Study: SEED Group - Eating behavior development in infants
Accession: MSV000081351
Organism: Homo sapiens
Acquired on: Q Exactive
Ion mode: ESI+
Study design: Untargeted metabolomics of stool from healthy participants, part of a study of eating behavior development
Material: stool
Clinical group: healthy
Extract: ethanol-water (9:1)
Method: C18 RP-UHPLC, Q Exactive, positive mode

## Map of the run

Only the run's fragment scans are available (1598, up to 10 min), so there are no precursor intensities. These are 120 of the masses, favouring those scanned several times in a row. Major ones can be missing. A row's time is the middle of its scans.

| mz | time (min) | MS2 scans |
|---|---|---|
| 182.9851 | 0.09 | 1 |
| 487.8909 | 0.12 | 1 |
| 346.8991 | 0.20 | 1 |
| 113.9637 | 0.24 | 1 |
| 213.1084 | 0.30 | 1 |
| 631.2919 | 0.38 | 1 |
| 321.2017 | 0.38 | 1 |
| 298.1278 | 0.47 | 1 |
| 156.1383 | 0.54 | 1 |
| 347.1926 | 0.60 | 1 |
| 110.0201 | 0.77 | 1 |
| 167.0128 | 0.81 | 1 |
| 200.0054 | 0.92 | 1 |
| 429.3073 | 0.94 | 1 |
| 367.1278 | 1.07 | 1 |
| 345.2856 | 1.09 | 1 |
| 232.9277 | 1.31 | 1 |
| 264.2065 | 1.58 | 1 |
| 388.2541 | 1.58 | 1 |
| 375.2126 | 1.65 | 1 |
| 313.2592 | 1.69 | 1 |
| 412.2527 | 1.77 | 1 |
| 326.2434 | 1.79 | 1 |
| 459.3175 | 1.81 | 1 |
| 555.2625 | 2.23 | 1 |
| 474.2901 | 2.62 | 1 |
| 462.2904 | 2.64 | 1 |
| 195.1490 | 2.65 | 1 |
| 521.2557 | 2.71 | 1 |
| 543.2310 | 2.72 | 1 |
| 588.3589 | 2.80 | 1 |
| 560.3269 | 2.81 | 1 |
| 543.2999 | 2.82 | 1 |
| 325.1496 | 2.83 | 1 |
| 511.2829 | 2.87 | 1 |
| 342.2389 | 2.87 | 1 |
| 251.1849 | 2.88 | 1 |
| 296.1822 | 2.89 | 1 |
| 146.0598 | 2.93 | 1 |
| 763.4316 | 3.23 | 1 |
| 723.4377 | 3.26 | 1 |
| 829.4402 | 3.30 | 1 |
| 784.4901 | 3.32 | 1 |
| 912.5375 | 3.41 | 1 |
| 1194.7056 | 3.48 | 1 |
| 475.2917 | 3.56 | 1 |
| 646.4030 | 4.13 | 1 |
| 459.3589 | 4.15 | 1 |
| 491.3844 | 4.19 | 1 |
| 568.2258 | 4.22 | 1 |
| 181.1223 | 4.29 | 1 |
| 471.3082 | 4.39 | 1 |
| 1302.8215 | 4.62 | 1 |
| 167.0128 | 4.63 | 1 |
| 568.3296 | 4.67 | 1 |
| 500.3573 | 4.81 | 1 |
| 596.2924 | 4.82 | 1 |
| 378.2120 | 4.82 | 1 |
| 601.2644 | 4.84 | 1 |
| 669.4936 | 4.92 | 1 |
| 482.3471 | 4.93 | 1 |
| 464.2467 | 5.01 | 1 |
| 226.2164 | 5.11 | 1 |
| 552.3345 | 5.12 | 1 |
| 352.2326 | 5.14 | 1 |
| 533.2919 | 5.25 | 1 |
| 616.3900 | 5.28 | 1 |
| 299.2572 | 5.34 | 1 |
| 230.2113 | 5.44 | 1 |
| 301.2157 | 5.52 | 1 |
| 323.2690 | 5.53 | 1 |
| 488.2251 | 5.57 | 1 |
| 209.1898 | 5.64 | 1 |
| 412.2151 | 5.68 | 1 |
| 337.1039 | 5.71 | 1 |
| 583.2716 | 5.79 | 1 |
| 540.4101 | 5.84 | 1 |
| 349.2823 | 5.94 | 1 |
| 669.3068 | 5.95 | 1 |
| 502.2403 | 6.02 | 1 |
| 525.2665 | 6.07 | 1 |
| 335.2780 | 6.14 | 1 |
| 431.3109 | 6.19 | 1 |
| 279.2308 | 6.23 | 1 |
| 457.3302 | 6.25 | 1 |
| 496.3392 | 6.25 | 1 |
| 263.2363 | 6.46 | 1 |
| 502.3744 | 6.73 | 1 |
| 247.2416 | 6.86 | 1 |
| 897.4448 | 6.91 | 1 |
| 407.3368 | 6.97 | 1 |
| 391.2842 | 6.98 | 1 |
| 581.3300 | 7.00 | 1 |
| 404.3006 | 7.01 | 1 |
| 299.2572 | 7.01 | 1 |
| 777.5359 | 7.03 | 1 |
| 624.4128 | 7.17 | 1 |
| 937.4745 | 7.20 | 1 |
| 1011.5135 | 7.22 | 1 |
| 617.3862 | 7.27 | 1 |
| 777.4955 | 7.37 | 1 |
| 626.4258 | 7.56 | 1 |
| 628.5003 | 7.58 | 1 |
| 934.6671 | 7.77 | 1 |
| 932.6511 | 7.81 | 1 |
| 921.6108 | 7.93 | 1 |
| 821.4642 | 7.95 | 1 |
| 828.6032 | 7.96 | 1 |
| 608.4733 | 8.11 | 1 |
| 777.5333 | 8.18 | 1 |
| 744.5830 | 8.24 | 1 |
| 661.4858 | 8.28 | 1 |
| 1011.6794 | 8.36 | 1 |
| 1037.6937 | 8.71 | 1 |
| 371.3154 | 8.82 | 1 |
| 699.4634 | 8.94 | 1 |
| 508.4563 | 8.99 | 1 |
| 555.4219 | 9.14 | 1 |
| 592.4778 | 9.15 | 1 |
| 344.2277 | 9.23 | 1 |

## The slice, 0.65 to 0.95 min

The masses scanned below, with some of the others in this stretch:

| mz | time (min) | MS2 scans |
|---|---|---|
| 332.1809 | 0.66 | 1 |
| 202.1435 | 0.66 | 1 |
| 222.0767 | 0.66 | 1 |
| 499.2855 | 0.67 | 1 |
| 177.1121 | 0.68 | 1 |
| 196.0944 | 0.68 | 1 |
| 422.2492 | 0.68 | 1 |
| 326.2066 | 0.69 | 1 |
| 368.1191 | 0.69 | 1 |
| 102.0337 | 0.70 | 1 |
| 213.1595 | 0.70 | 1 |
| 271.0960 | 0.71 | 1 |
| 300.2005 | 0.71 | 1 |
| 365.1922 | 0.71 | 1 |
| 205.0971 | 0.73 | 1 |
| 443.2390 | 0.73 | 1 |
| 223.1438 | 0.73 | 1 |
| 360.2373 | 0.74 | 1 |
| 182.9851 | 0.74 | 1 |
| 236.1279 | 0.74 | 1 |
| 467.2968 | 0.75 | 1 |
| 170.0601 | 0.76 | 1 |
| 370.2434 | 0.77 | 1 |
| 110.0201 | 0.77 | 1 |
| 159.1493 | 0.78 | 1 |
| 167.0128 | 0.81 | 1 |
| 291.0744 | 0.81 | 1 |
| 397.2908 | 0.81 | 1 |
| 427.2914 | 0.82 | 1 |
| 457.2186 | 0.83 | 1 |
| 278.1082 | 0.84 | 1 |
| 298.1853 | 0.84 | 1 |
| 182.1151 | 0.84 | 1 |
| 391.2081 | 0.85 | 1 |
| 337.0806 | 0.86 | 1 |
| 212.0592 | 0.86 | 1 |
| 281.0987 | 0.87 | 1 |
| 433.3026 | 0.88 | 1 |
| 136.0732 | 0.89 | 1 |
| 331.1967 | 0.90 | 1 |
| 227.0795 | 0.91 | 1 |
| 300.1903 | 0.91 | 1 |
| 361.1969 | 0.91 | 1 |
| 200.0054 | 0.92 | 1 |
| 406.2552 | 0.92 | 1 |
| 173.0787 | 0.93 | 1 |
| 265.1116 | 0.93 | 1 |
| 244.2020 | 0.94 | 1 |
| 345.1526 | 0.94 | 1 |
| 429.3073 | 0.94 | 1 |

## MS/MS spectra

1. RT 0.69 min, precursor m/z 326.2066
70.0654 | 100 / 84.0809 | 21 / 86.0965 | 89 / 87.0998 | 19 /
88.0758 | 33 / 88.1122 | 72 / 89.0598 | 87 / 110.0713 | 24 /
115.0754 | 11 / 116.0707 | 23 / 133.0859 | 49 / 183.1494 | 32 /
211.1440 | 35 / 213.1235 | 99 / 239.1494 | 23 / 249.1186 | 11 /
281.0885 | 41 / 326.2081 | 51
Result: C16H28N3O4+; most likely C16H27N3O4 as [M+H]+. No structure assigned. Class: Polypeptides.
Candidates for C16H27N3O4 [M+H]+, with the chance of each: Ile-Pro-Pro, CCC(C)C(N)C(=O)N1CCCC1C(=O)N1CCCC1C(=O)O 0.22; Leu-Pro-Pro, CC(C)CC(N)C(=O)N1CCCC1C(=O)N1CCCC1C(=O)O 0.14; not listed 0.64

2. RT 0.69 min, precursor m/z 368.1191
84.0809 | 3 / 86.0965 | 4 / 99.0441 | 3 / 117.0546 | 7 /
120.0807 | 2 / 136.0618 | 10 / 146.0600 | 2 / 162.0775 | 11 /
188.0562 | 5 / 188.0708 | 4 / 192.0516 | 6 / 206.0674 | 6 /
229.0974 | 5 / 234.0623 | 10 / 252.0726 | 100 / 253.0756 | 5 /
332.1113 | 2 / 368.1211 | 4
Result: Assigned product ions: 252.0726 C9H10N5O4+, 234.0623 C9H8N5O3+, 192.0516 C7H6N5O2+, 162.0775 C7H8N5+, 136.0618 C5H6N5+, 117.0546 C5H9O3+. C14H18N5O7+; most likely C14H17N5O7 as [M+H]+. No structure assigned. Class: Purine nucleosides.
Candidates for C14H17N5O7 [M+H]+, with the chance of each: O=C(O)CC(Nc1ncnc2c1ncn2C1CC(O)C(CO)O1)C(=O)O (in silico) 0.21; not listed 0.79

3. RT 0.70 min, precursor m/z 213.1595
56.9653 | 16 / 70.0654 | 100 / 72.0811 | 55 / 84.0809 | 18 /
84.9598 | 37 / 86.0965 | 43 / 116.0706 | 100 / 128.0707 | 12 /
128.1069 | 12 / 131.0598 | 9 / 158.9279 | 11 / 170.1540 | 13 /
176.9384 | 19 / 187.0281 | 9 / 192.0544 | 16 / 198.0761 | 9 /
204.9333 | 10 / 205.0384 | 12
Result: C11H21N2O2+; most likely C11H20N2O2 as [M+H]+. No structure assigned.

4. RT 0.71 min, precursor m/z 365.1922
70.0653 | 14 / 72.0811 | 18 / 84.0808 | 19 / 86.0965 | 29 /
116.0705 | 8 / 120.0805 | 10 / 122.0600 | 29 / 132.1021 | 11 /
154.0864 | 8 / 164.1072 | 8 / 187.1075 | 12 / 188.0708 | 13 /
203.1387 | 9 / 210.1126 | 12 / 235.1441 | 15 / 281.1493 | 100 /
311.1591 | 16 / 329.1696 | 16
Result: Fragments: 281.1493 C14H21N2O4+, 86.0965 C5H12N+. C15H29N2O8+; most likely C15H28N2O8 as [M+H]+. No structure assigned. Class: Carboxylic acids and derivatives.

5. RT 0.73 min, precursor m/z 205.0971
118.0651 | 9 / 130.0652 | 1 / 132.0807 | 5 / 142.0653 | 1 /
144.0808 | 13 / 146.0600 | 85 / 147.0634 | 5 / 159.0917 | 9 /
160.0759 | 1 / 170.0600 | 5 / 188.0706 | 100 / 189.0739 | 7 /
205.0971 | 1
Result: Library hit: Tryptophan; C11H12N2O2; [M+H]+; NC(Cc1c[nH]c2ccccc12)C(=O)O. Ambiguous: O=C(O)CNCc1c[nH]c2ccccc12 fits too. Class: Organoheterocyclic compounds / Indoles and derivatives.

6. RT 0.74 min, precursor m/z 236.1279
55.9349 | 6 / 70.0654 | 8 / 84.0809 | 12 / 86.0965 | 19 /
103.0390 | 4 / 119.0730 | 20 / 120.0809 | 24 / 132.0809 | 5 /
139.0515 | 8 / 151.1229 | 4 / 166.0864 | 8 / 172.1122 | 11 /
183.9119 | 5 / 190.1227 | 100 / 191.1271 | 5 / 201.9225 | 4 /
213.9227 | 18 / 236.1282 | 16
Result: C13H18NO3+; most likely C13H17NO3 as [M+H]+. No structure assigned. Class: Carboxylic acids and derivatives.
Candidates for C13H17NO3 [M+H]+, with the chance of each: 2-(2-methylpropanoylamino)-3-phenylpropanoic acid, CC(C)C(=O)NC(Cc1ccccc1)C(=O)O 0.08; CC(=O)C(C)NC(Cc1ccccc1)C(=O)O (in silico) 0.06; Phe-C4:0, CCCC(=O)NC(Cc1ccccc1)C(=O)O 0.05; not listed 0.81

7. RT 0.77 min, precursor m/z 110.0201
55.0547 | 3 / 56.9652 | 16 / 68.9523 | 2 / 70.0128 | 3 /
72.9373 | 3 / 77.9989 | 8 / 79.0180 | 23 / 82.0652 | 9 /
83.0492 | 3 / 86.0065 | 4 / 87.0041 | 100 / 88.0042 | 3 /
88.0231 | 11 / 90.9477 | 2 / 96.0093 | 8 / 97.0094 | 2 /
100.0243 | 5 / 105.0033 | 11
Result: Likely inorganic or metal-containing ion. This scan alone may not settle the call.

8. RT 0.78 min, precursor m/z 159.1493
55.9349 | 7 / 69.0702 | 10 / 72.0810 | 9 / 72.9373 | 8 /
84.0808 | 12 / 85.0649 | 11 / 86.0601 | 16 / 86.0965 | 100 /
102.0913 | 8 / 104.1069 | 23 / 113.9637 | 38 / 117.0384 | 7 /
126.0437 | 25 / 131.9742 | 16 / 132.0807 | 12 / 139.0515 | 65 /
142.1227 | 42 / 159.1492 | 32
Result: Peaks explained: 142.1227 C8H16NO+, 104.1069 C5H14NO+, 86.0965 C5H12N+, 86.0601 C4H8NO+, 85.0649 C5H9O+, 84.0808 C5H10N+. Ion formula C8H19N2O+; adduct and structure open. Class: Carboxylic acids and derivatives.

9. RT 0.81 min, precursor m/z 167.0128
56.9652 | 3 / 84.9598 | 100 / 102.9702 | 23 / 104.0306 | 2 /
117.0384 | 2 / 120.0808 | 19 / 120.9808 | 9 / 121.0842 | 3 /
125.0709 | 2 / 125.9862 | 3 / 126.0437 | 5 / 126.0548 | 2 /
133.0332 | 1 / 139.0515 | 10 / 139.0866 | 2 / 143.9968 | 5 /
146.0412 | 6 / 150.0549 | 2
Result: Probably not a sample metabolite as such: calcium adduct ion, CaC5H7N2O2+.

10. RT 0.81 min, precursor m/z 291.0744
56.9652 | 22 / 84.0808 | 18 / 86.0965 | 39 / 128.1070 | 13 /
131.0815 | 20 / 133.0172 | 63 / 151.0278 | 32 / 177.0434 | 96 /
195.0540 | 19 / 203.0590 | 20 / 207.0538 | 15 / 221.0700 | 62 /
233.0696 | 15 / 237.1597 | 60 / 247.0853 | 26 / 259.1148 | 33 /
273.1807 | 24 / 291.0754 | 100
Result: Probably not a sample metabolite as such: calcium adduct ion, CaC10H19O7+.

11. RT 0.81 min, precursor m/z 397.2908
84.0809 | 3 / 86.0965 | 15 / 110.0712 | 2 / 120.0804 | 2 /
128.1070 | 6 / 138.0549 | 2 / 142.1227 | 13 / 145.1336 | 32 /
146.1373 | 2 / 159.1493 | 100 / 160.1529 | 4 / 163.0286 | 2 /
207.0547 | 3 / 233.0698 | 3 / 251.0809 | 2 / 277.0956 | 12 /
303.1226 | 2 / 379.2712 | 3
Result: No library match. No confident formula. By mass alone: 159.1493 C8H19N2O+, 145.1336 C7H17N2O+, 142.1227 C8H16NO+, 128.1070 C7H14NO+, 86.0965 C5H12N+. Commonly read as 86.0965 (leucine or isoleucine immonium), though other structures fit.

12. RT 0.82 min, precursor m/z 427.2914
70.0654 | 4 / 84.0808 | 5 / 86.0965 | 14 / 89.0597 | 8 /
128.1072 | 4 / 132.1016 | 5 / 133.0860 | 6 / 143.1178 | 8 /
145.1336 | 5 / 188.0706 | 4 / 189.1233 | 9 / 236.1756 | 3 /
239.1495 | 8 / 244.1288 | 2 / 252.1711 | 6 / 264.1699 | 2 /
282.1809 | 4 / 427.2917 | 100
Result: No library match. Candidate ion formulas, none certain: C21H39N4O5+ 0.24. By mass alone: 145.1336 C7H17N2O+, 128.1072 C7H14NO+, 89.0597 C4H9O2+, 86.0965 C5H12N+, 84.0808 C5H10N+. Commonly read as 89.0597 (polyethylene glycol unit), 86.0965 (leucine or isoleucine immonium), 84.0808 (lysine or pipecolate immonium), though other structures fit.

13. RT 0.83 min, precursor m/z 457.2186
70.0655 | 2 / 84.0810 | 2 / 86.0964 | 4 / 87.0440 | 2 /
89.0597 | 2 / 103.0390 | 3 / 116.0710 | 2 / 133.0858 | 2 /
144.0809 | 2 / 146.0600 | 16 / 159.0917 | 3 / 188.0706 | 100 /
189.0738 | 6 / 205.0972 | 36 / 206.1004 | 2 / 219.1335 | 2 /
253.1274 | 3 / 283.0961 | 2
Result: Best ion formula, uncertain: C21H33N2O9+. This scan alone may not settle the call.

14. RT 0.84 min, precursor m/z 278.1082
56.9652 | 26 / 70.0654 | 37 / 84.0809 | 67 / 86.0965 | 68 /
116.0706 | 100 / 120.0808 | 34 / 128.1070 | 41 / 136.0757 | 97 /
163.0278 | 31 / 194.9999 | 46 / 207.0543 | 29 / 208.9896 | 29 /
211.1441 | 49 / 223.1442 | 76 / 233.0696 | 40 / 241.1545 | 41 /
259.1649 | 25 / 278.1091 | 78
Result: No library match. No confident formula. By mass alone: 70.0654 C4H8N+. Commonly read as 70.0654 (proline immonium), though other structures fit.

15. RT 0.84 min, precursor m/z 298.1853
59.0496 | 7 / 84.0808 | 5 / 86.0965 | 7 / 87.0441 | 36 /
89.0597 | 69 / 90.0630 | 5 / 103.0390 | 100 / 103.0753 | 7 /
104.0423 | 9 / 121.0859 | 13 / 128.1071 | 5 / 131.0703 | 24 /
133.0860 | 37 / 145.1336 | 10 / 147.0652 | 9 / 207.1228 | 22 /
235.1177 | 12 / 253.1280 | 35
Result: C12H28NO7+; most likely C12H24O7 as [M+NH4]+. No structure assigned. Class: Carboxylic acids and derivatives.
Candidates for C12H24O7 [M+NH4]+, with the chance of each: CCOC(=O)COCCOCCOCCOCCO 0.48; not listed 0.52

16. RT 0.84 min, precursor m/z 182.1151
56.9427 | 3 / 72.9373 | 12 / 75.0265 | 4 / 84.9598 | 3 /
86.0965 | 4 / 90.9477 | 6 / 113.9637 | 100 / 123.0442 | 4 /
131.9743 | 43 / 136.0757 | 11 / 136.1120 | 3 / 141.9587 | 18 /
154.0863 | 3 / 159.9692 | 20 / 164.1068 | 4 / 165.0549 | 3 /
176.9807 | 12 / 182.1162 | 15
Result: Ion formula C8H17NNaO2+; adduct and structure open. This ion alone may not settle the call. Much of the strong signal is not assigned to this ion.

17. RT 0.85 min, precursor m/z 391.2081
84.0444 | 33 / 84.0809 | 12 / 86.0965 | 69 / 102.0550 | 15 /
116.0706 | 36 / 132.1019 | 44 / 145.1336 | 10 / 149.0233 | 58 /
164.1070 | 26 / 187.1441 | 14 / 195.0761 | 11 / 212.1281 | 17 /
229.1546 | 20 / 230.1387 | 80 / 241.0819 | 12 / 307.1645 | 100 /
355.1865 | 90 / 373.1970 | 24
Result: C17H31N2O8+; most likely C17H30N2O8 as [M+H]+. No structure assigned. This scan alone may not settle the call.
Candidates for C17H30N2O8 [M+H]+, with the chance of each: CC(C)CC(NCC(=O)C(O)C(O)C(O)CO)C(=O)N1CCCC1C(=O)O (in silico) 0.11; not listed 0.89

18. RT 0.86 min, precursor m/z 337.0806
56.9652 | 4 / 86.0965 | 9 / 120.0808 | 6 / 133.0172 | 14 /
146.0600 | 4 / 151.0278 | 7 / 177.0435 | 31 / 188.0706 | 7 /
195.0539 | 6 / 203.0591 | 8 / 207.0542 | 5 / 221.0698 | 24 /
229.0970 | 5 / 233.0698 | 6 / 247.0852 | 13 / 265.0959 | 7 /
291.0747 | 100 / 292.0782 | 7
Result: Likely metal adduct ion.

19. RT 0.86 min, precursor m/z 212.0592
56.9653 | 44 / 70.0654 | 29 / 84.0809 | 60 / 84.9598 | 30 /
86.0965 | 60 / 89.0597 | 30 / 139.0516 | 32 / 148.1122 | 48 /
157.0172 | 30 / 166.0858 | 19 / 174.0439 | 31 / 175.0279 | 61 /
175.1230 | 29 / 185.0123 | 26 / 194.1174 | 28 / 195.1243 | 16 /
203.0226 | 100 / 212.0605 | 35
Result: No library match. No confident formula. By mass alone: 89.0597 C4H9O2+, 86.0965 C5H12N+, 84.0809 C5H10N+, 70.0654 C4H8N+. Commonly read as 89.0597 (polyethylene glycol unit), 86.0965 (leucine or isoleucine immonium), 84.0809 (lysine or pipecolate immonium), though other structures fit.

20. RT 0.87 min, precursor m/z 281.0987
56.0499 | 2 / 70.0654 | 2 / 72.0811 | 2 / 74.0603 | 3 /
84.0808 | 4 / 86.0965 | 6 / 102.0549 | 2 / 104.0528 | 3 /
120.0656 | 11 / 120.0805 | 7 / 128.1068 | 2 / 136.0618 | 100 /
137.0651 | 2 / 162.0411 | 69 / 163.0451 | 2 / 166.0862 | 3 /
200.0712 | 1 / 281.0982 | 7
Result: Tentatively 3-hydroxy-2-(7H-purin-6-ylcarbamoylamino)butanoic acid, CC(O)C(NC(=O)Nc1ncnc2nc[nH]c12)C(=O)O (C10H12N6O4, [M+H]+).
Candidates for C10H12N6O4 [M+H]+, with the chance of each: 3-hydroxy-2-(7H-purin-6-ylcarbamoylamino)butanoic acid, CC(O)C(NC(=O)Nc1ncnc2nc[nH]c12)C(=O)O 0.65; not listed 0.35

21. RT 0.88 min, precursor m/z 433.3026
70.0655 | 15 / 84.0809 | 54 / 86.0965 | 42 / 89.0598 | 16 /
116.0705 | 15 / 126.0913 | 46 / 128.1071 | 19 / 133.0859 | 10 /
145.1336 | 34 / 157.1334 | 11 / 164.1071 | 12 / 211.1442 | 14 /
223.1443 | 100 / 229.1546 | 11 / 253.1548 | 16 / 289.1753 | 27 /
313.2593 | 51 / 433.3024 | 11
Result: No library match. Candidate ion formulas, none certain: C20H41N4O6+ 0.15. By mass alone: 145.1336 C7H17N2O+, 128.1071 C7H14NO+, 126.0913 C7H12NO+, 86.0965 C5H12N+, 84.0809 C5H10N+. Commonly read as 86.0965 (leucine or isoleucine immonium), 84.0809 (lysine or pipecolate immonium), though other structures fit.

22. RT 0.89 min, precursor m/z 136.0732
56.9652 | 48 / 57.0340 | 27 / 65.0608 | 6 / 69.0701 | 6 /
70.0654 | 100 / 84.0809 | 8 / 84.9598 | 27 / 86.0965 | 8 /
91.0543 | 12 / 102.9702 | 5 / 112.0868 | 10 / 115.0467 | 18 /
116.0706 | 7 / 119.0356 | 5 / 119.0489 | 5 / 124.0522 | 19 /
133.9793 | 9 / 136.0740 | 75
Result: Ion formula C6H11NNaO+; adduct and structure open. This ion alone may not settle the call.

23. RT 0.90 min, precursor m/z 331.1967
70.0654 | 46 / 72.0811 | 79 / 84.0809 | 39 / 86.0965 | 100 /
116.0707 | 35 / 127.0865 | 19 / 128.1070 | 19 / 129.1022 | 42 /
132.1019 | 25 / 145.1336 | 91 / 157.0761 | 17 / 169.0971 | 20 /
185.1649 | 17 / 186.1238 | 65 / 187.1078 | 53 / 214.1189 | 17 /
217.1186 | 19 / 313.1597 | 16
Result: Tentatively Asn-Val-Val, CC(C)C(NC(=O)C(NC(=O)C(N)CC(N)=O)C(C)C)C(=O)O or a related isomer (C14H26N4O5, [M+H]+). Class: Polypeptides. This scan alone may not settle the call.
Candidates for C14H26N4O5 [M+H]+, with the chance of each: Asn-Val-Val, CC(C)C(NC(=O)C(NC(=O)C(N)CC(N)=O)C(C)C)C(=O)O 0.30; not listed 0.70

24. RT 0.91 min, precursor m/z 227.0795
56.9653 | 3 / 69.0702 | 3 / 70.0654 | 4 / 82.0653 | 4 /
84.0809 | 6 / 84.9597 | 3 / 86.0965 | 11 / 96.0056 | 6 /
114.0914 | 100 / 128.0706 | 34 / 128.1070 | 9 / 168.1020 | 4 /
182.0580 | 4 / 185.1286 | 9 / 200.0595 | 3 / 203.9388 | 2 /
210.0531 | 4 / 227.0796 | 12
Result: Ion formula C11H12N2NaO2+; adduct and structure open.

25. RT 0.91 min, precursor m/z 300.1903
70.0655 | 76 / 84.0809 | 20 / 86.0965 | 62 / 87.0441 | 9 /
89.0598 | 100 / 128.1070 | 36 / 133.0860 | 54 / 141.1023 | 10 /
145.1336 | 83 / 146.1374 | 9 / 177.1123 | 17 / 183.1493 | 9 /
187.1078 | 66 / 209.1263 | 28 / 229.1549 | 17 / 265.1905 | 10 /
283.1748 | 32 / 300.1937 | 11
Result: Peaks explained: 187.1078 C8H15N2O3+, 145.1336 C7H17N2O+, 70.0655 C4H8N+. C14H26N3O4+; most likely C14H25N3O4 as [M+H]+. No structure assigned.

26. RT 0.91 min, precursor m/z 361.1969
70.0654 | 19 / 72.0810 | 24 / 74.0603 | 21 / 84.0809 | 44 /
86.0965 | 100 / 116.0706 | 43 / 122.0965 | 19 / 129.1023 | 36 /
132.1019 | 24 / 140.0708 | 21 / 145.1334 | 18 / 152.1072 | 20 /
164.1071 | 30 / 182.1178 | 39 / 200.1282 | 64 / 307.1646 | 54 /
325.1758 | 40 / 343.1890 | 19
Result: Best ion formula, uncertain: C16H29N2O7+.

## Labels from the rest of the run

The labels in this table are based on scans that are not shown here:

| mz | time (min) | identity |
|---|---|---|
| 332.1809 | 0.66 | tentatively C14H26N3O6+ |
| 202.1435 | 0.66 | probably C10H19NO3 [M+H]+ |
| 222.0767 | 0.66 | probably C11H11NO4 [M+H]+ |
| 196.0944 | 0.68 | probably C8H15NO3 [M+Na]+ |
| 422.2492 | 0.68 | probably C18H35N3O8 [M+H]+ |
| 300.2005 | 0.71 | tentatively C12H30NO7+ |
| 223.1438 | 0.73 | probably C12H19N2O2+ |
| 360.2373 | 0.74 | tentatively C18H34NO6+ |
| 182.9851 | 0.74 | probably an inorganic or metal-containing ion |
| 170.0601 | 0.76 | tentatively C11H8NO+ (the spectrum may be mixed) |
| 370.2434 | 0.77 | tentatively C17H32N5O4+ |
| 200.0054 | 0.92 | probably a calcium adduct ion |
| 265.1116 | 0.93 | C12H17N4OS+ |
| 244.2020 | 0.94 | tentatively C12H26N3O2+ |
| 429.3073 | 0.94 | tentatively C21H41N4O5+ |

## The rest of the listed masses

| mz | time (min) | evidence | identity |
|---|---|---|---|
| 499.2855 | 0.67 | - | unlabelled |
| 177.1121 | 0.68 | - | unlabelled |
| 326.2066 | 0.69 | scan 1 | probably C16H27N3O4 [M+H]+ |
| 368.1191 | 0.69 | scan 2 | probably C14H17N5O7 [M+H]+ |
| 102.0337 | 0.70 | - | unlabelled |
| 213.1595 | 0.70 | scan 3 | probably C11H20N2O2 [M+H]+ |
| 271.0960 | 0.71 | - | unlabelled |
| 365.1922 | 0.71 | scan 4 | probably C15H28N2O8 [M+H]+ |
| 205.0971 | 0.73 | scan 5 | putatively Tryptophan or an isomer, C11H12N2O2 [M+H]+ |
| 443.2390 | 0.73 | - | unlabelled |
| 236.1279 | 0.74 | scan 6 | probably C13H17NO3 [M+H]+ |
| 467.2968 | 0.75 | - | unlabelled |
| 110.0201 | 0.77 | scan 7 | probably an inorganic or metal-containing ion |
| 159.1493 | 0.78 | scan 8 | C8H19N2O+ |
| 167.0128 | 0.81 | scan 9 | probably a calcium adduct ion |
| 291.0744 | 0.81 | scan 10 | probably a calcium adduct ion |
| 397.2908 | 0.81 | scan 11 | unlabelled |
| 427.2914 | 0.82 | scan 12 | unlabelled |
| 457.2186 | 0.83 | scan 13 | tentatively C21H33N2O9+ |
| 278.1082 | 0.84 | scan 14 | unlabelled |
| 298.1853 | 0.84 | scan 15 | probably C12H24O7 [M+NH4]+ |
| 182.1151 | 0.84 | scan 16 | probably C8H17NNaO2+ (the spectrum may be mixed) |
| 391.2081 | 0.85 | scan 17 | probably C17H30N2O8 [M+H]+ |
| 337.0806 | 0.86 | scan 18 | probably a metal adduct ion |
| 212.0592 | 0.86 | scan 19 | unlabelled |
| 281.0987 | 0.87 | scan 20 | tentatively 3-hydroxy-2-(7H-purin-6-ylcarbamoylamino)butanoic acid, C10H12N6O4 [M+H]+ |
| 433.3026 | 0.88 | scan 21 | unlabelled |
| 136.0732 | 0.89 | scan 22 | probably C6H11NNaO+ |
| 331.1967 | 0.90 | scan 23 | tentatively Asn-Val-Val or an isomer, C14H26N4O5 [M+H]+ |
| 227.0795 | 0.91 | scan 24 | probably C11H12N2NaO2+ |
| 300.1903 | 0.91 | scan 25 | probably C14H25N3O4 [M+H]+ |
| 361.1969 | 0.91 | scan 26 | tentatively C16H29N2O7+ |
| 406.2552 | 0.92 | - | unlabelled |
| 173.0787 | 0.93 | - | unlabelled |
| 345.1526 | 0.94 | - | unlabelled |